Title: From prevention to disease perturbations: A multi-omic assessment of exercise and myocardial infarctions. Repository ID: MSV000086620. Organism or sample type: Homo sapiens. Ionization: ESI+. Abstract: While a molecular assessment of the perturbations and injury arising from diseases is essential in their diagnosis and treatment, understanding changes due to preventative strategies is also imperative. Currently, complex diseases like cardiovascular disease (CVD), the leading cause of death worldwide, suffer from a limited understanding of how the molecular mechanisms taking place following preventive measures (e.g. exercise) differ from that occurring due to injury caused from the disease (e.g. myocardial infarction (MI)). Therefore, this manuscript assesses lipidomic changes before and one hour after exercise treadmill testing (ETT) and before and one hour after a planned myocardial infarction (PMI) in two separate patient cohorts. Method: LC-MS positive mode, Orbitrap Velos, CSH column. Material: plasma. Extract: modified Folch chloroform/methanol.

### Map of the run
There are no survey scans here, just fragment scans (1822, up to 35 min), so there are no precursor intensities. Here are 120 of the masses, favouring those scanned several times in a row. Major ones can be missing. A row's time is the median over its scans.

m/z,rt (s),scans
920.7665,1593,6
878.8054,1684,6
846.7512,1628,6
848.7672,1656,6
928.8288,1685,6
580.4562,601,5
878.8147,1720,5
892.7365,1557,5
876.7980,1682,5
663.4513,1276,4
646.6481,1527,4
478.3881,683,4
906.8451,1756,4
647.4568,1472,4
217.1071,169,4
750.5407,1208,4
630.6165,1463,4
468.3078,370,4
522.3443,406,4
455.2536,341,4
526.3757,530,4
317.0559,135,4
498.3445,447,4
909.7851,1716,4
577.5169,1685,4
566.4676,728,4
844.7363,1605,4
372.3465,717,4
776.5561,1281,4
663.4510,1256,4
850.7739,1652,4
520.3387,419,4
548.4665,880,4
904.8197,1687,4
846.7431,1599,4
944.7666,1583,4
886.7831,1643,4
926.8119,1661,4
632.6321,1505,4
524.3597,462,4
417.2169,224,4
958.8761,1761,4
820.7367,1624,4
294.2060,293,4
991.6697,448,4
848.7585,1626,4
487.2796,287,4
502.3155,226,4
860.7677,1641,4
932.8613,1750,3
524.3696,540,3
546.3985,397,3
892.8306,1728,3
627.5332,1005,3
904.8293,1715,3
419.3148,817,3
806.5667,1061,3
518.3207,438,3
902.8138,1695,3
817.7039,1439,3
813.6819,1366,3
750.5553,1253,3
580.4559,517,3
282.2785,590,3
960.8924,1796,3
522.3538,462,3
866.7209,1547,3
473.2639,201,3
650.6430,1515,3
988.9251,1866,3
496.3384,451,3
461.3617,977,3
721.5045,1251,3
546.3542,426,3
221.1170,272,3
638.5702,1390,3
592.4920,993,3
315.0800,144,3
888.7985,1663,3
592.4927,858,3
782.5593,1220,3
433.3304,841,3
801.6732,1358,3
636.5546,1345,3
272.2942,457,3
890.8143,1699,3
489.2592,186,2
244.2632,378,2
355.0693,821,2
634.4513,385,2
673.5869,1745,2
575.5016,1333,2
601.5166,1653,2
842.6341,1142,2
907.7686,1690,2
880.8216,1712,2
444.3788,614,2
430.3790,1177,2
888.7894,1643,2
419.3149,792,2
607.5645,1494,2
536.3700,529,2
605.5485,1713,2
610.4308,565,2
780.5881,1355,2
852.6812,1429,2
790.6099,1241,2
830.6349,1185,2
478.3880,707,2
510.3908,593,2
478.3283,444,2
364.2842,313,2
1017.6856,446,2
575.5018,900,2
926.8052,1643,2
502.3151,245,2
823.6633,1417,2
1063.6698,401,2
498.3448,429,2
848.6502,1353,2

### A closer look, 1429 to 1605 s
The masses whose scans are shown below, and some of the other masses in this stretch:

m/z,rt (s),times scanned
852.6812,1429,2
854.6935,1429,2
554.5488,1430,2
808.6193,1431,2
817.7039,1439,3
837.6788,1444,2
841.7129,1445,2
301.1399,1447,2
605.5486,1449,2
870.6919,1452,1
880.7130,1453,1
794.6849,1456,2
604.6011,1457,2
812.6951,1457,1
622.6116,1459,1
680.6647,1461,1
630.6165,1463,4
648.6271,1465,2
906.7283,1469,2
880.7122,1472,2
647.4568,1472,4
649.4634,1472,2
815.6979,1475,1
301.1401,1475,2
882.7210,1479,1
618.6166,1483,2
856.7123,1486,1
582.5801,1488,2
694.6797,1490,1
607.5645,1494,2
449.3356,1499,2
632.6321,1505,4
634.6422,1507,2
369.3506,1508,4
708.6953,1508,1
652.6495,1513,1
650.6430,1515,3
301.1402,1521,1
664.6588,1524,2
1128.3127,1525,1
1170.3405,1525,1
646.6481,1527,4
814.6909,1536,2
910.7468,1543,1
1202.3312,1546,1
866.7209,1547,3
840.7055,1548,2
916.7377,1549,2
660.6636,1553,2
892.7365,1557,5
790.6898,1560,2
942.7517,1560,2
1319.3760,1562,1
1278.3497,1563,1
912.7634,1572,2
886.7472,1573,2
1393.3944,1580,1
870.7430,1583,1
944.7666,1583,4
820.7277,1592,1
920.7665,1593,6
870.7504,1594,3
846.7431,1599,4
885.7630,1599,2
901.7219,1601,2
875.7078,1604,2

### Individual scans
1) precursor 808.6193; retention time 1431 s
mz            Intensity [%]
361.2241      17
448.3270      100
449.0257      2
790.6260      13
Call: The ion is C47H87NO7P+. A better scan would help confirm this.

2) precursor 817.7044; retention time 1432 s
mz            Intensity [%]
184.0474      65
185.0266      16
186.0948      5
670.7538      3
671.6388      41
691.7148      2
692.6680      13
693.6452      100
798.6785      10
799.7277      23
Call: The ion is C47H96N2O6P+. What was isolated is the M+2 isotope of that ion.

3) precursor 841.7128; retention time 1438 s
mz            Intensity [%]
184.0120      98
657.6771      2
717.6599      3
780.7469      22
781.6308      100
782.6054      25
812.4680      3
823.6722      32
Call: Ion formula probably C49H98N2O6P+. A better scan would help confirm this.

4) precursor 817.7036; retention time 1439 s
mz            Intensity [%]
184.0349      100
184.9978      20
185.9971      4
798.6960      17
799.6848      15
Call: The ion is C47H96N2O6P+. What was isolated is the M+2 isotope of that ion.

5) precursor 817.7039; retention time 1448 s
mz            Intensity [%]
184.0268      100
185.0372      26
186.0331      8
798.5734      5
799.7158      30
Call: Ion formula probably C47H96N2O6P+. What was isolated is the M+2 isotope of that ion.

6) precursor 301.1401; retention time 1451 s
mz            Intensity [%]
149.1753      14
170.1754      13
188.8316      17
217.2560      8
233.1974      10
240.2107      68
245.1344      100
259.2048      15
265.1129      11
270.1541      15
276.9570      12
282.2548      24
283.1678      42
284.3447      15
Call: Ion formula probably C16H22NaO4+. A better scan would help confirm this.

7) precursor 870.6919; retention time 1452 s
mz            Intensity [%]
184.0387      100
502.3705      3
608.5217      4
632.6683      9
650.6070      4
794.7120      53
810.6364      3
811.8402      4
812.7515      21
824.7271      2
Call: Ion C50H97NO8P+, likely [M+H]+ of C50H96NO8P; structure open. Likely class: Glycerophospholipids. A better scan would help confirm this.
Peak formulas, by exact mass:
  650.6070 C41H80NO4+
  632.6683 C43H86NO+
  184.0387 C11H6NO2+

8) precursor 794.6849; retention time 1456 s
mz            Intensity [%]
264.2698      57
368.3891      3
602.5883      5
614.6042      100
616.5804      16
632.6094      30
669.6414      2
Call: Ion formula probably C48H92NO7+. A better scan would help confirm this.

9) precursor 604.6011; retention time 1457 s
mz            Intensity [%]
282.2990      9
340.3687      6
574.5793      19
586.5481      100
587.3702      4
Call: Reads as inorganic or metal-containing ion.

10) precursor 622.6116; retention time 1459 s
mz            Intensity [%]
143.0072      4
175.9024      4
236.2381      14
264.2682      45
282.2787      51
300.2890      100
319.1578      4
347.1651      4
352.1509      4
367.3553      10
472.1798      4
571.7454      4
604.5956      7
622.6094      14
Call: Fragments are those of a ceramide. Mass fits Cer 40:1;O2, C40H79NO3, as [M+H]+. Sum composition; the individual chains are not resolved.
Peak formulas, by exact mass:
  622.6094 C40H80NO3+ (precursor)
  367.3553 C24H47O2+
  300.2890 C18H38NO2+
  282.2787 C18H36NO+
  264.2682 C18H34N+
  236.2381 C16H30N+

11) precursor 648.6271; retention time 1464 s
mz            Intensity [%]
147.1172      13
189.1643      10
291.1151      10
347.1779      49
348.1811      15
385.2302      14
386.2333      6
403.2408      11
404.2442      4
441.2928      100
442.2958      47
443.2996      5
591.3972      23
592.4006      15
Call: The ion is C42H82NO3+. A better scan would help confirm this.

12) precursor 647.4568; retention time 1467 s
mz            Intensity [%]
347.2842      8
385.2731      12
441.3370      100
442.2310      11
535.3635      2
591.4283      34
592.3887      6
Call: The ion is C42H64O3P+. A better scan would help confirm this.

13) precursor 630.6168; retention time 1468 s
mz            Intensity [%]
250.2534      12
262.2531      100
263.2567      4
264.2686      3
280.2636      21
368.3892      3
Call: A weak lead: Cer 42:2;O2, C42H81NO3, [M+H-H2O]+.
Peak formulas, by exact mass:
  280.2636 C18H34NO+
  262.2531 C18H32N+
  250.2534 C17H32N+

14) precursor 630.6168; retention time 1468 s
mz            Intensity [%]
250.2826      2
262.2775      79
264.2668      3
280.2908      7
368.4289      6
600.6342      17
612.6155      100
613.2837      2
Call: Ion formula probably C42H80NO2+. A better scan would help confirm this.

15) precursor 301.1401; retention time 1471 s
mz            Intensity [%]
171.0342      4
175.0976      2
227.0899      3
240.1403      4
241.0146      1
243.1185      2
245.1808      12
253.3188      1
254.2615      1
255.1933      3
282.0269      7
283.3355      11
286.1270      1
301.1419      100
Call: Ion formula probably C16H22NaO4+. A better scan would help confirm this.

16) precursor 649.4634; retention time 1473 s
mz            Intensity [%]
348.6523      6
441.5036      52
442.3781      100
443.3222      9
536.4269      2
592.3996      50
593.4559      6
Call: Ion formula probably C42H64O3P+. What was isolated is the M+2 isotope of that ion.

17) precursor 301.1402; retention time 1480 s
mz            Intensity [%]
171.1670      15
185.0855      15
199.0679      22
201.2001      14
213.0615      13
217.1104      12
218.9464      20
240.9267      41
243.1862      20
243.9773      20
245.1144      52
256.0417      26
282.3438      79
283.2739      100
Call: Ion formula probably C16H22NaO4+. A better scan would help confirm this.

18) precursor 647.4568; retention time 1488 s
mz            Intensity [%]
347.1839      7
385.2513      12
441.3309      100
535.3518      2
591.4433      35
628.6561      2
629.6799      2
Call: The ion is C42H64O3P+. A better scan would help confirm this.

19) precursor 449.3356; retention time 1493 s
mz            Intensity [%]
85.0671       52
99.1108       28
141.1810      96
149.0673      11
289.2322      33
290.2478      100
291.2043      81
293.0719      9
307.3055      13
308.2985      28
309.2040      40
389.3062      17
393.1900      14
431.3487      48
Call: Ion formula probably C26H45N2O4+. A better scan would help confirm this.

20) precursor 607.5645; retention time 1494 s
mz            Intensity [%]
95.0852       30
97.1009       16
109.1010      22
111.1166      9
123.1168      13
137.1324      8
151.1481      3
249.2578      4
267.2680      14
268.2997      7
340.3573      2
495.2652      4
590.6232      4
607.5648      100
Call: The ion is C39H75O4+. Likely class: Glycerolipids.
Peak formulas, by exact mass:
  607.5648 C39H75O4+ (precursor)
  267.2680 C18H35O+
  249.2578 C18H33+
  151.1481 C11H19+
  137.1324 C10H17+
  123.1168 C9H15+
  111.1166 C8H15+
  109.1010 C8H13+
  97.1009 C7H13+
  95.0852 C7H11+

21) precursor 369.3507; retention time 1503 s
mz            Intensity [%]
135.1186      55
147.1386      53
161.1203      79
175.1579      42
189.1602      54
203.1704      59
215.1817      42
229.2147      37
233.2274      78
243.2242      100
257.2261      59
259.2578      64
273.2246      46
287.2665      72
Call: Ion formula probably C27H45+. A better scan would help confirm this. Much of the strong signal is not assigned to this ion.

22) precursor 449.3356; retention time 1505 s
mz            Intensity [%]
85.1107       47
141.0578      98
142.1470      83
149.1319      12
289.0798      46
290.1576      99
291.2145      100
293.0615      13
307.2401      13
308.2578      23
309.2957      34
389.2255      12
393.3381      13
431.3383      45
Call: Ion formula probably C26H45N2O4+. A better scan would help confirm this. Much of the strong signal is not assigned to this ion.

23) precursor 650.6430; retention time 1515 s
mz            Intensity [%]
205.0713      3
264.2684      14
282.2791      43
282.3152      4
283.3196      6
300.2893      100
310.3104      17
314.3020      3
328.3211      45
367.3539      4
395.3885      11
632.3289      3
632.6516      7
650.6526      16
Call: Ion C42H84NO3+, likely [M+H-H2O]+ of C42H85NO4; structure open. Likely class: Sphingolipids.
Peak formulas, by exact mass:
  395.3885 C26H51O2+
  328.3211 C20H42NO2+
  310.3104 C20H40NO+
  300.2893 C18H38NO2+
  282.3152 C19H40N+
  282.2791 C18H36NO+
  264.2684 C18H34N+

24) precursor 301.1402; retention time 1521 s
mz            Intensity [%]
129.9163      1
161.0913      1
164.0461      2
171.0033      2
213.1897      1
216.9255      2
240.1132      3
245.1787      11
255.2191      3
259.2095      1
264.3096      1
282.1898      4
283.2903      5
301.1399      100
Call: The ion is C16H22NaO4+. Another ion of the same compound would help confirm this.

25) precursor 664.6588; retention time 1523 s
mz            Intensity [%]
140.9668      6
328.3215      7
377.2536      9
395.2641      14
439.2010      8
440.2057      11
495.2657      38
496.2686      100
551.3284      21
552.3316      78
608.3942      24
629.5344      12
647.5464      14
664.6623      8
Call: Ion formula probably C43H86NO3+. Much of the strong signal is not assigned to this ion.

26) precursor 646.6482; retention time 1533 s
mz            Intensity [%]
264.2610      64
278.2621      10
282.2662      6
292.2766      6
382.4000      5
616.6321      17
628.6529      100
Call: Ion formula probably C43H84NO2+. Much of the strong signal is not assigned to this ion.

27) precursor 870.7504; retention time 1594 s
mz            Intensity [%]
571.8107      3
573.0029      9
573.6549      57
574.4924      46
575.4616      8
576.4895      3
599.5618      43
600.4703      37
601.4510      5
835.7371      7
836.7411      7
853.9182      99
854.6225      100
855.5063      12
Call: Ion formula probably C55H100NO6+. Much of the strong signal is not assigned to this ion.

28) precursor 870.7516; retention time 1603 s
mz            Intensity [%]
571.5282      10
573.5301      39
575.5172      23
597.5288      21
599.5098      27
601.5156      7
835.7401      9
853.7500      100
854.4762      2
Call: The ion is C55H100NO6+. Likely class: Glycerolipids. A better scan would help confirm this.
Peak formulas, by exact mass:
  853.7500 C55H99NO5+•
  571.5282 C35H71O5+

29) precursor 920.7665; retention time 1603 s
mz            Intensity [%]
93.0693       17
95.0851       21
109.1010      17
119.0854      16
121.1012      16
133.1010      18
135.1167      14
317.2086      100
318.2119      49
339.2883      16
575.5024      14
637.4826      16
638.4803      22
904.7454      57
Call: The ion is C59H102NO6+. Likely class: Glycerolipids.
Peak formulas, by exact mass:
  637.4826 C41H65O5+
  575.5024 C37H67O4+
  339.2883 C21H39O3+
  135.1167 C10H15+
  133.1010 C10H13+
  121.1012 C9H13+
  119.0854 C9H11+
  109.1010 C8H13+
  95.0851 C7H11+
  93.0693 C7H9+

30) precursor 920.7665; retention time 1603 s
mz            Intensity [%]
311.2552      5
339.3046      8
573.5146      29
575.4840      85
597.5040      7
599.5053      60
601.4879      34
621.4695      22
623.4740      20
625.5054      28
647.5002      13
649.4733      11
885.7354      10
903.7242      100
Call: Ion formula probably C59H102NO6+. A better scan would help confirm this.

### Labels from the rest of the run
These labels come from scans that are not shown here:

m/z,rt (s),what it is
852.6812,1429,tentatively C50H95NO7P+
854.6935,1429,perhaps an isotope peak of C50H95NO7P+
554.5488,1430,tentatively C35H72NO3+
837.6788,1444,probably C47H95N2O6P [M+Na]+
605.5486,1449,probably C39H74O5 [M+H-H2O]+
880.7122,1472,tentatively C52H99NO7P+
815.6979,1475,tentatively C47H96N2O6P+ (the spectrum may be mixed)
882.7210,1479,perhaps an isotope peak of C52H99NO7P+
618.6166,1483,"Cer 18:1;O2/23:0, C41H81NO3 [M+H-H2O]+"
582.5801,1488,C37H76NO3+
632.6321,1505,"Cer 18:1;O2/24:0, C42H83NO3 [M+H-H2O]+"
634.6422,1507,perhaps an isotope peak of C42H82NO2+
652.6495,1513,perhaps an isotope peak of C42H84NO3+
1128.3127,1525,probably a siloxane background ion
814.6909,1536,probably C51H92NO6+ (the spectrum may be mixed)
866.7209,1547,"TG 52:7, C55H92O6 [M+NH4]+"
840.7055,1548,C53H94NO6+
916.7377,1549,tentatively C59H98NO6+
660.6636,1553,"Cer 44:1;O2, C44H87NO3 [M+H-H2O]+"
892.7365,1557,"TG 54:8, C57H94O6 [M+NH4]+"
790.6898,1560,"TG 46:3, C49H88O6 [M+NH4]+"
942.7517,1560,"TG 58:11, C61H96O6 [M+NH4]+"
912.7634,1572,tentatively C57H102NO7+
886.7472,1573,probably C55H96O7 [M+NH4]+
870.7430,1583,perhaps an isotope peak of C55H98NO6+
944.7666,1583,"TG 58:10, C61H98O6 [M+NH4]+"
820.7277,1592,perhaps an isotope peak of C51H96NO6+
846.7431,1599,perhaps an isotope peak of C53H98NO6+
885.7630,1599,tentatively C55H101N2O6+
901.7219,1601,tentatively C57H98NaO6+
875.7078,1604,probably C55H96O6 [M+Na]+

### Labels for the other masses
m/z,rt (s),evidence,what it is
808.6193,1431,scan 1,probably C47H87NO7P+
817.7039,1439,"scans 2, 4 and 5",perhaps an isotope peak of C47H96N2O6P+
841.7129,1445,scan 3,tentatively C49H98N2O6P+
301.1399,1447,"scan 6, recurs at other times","tentatively C16H22NaO4+ (perhaps background, or a peak's tail)"
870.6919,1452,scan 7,probably C50H96NO8P [M+H]+
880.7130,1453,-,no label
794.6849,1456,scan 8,tentatively C48H92NO7+
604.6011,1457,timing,probably [M+H-H2O]+ of the molecule that gives 622.6116 (Cer 40:1;O2)
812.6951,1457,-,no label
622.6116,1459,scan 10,"Cer 40:1;O2, C40H79NO3 [M+H]+"
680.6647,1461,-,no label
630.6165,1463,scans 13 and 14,"tentatively Cer 42:2;O2, C42H81NO3 [M+H-H2O]+"
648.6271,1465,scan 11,probably C42H82NO3+
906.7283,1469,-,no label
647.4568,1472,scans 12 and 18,probably C42H64O3P+
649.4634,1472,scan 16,perhaps an isotope peak of C42H64O3P+
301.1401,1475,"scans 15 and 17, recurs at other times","tentatively C16H22NaO4+ (perhaps background, or a peak's tail)"
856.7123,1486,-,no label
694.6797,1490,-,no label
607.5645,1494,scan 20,C39H75O4+
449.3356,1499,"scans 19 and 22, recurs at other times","tentatively C26H45N2O4+ (perhaps background, or a peak's tail)"
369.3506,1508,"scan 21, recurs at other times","tentatively C27H45+ (the spectrum may be mixed) (perhaps background, or a peak's tail)"
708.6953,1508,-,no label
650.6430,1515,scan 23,probably C42H85NO4 [M+H-H2O]+
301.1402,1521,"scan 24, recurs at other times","probably C16H22NaO4+ (perhaps background, or a peak's tail)"
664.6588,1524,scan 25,tentatively C43H86NO3+ (the spectrum may be mixed)
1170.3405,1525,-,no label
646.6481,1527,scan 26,tentatively C43H84NO2+ (the spectrum may be mixed)
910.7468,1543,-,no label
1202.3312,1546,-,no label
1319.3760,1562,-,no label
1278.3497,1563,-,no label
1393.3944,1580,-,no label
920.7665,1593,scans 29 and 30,C59H102NO6+
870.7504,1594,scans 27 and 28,tentatively C55H100NO6+ (the spectrum may be mixed)

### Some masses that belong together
- At 1459 s, 2 masses probably come from one molecule, Cer 40:1;O2 (C40H79NO3): 622.6116 [M+H]+ and 604.6011 [M+H-H2O]+.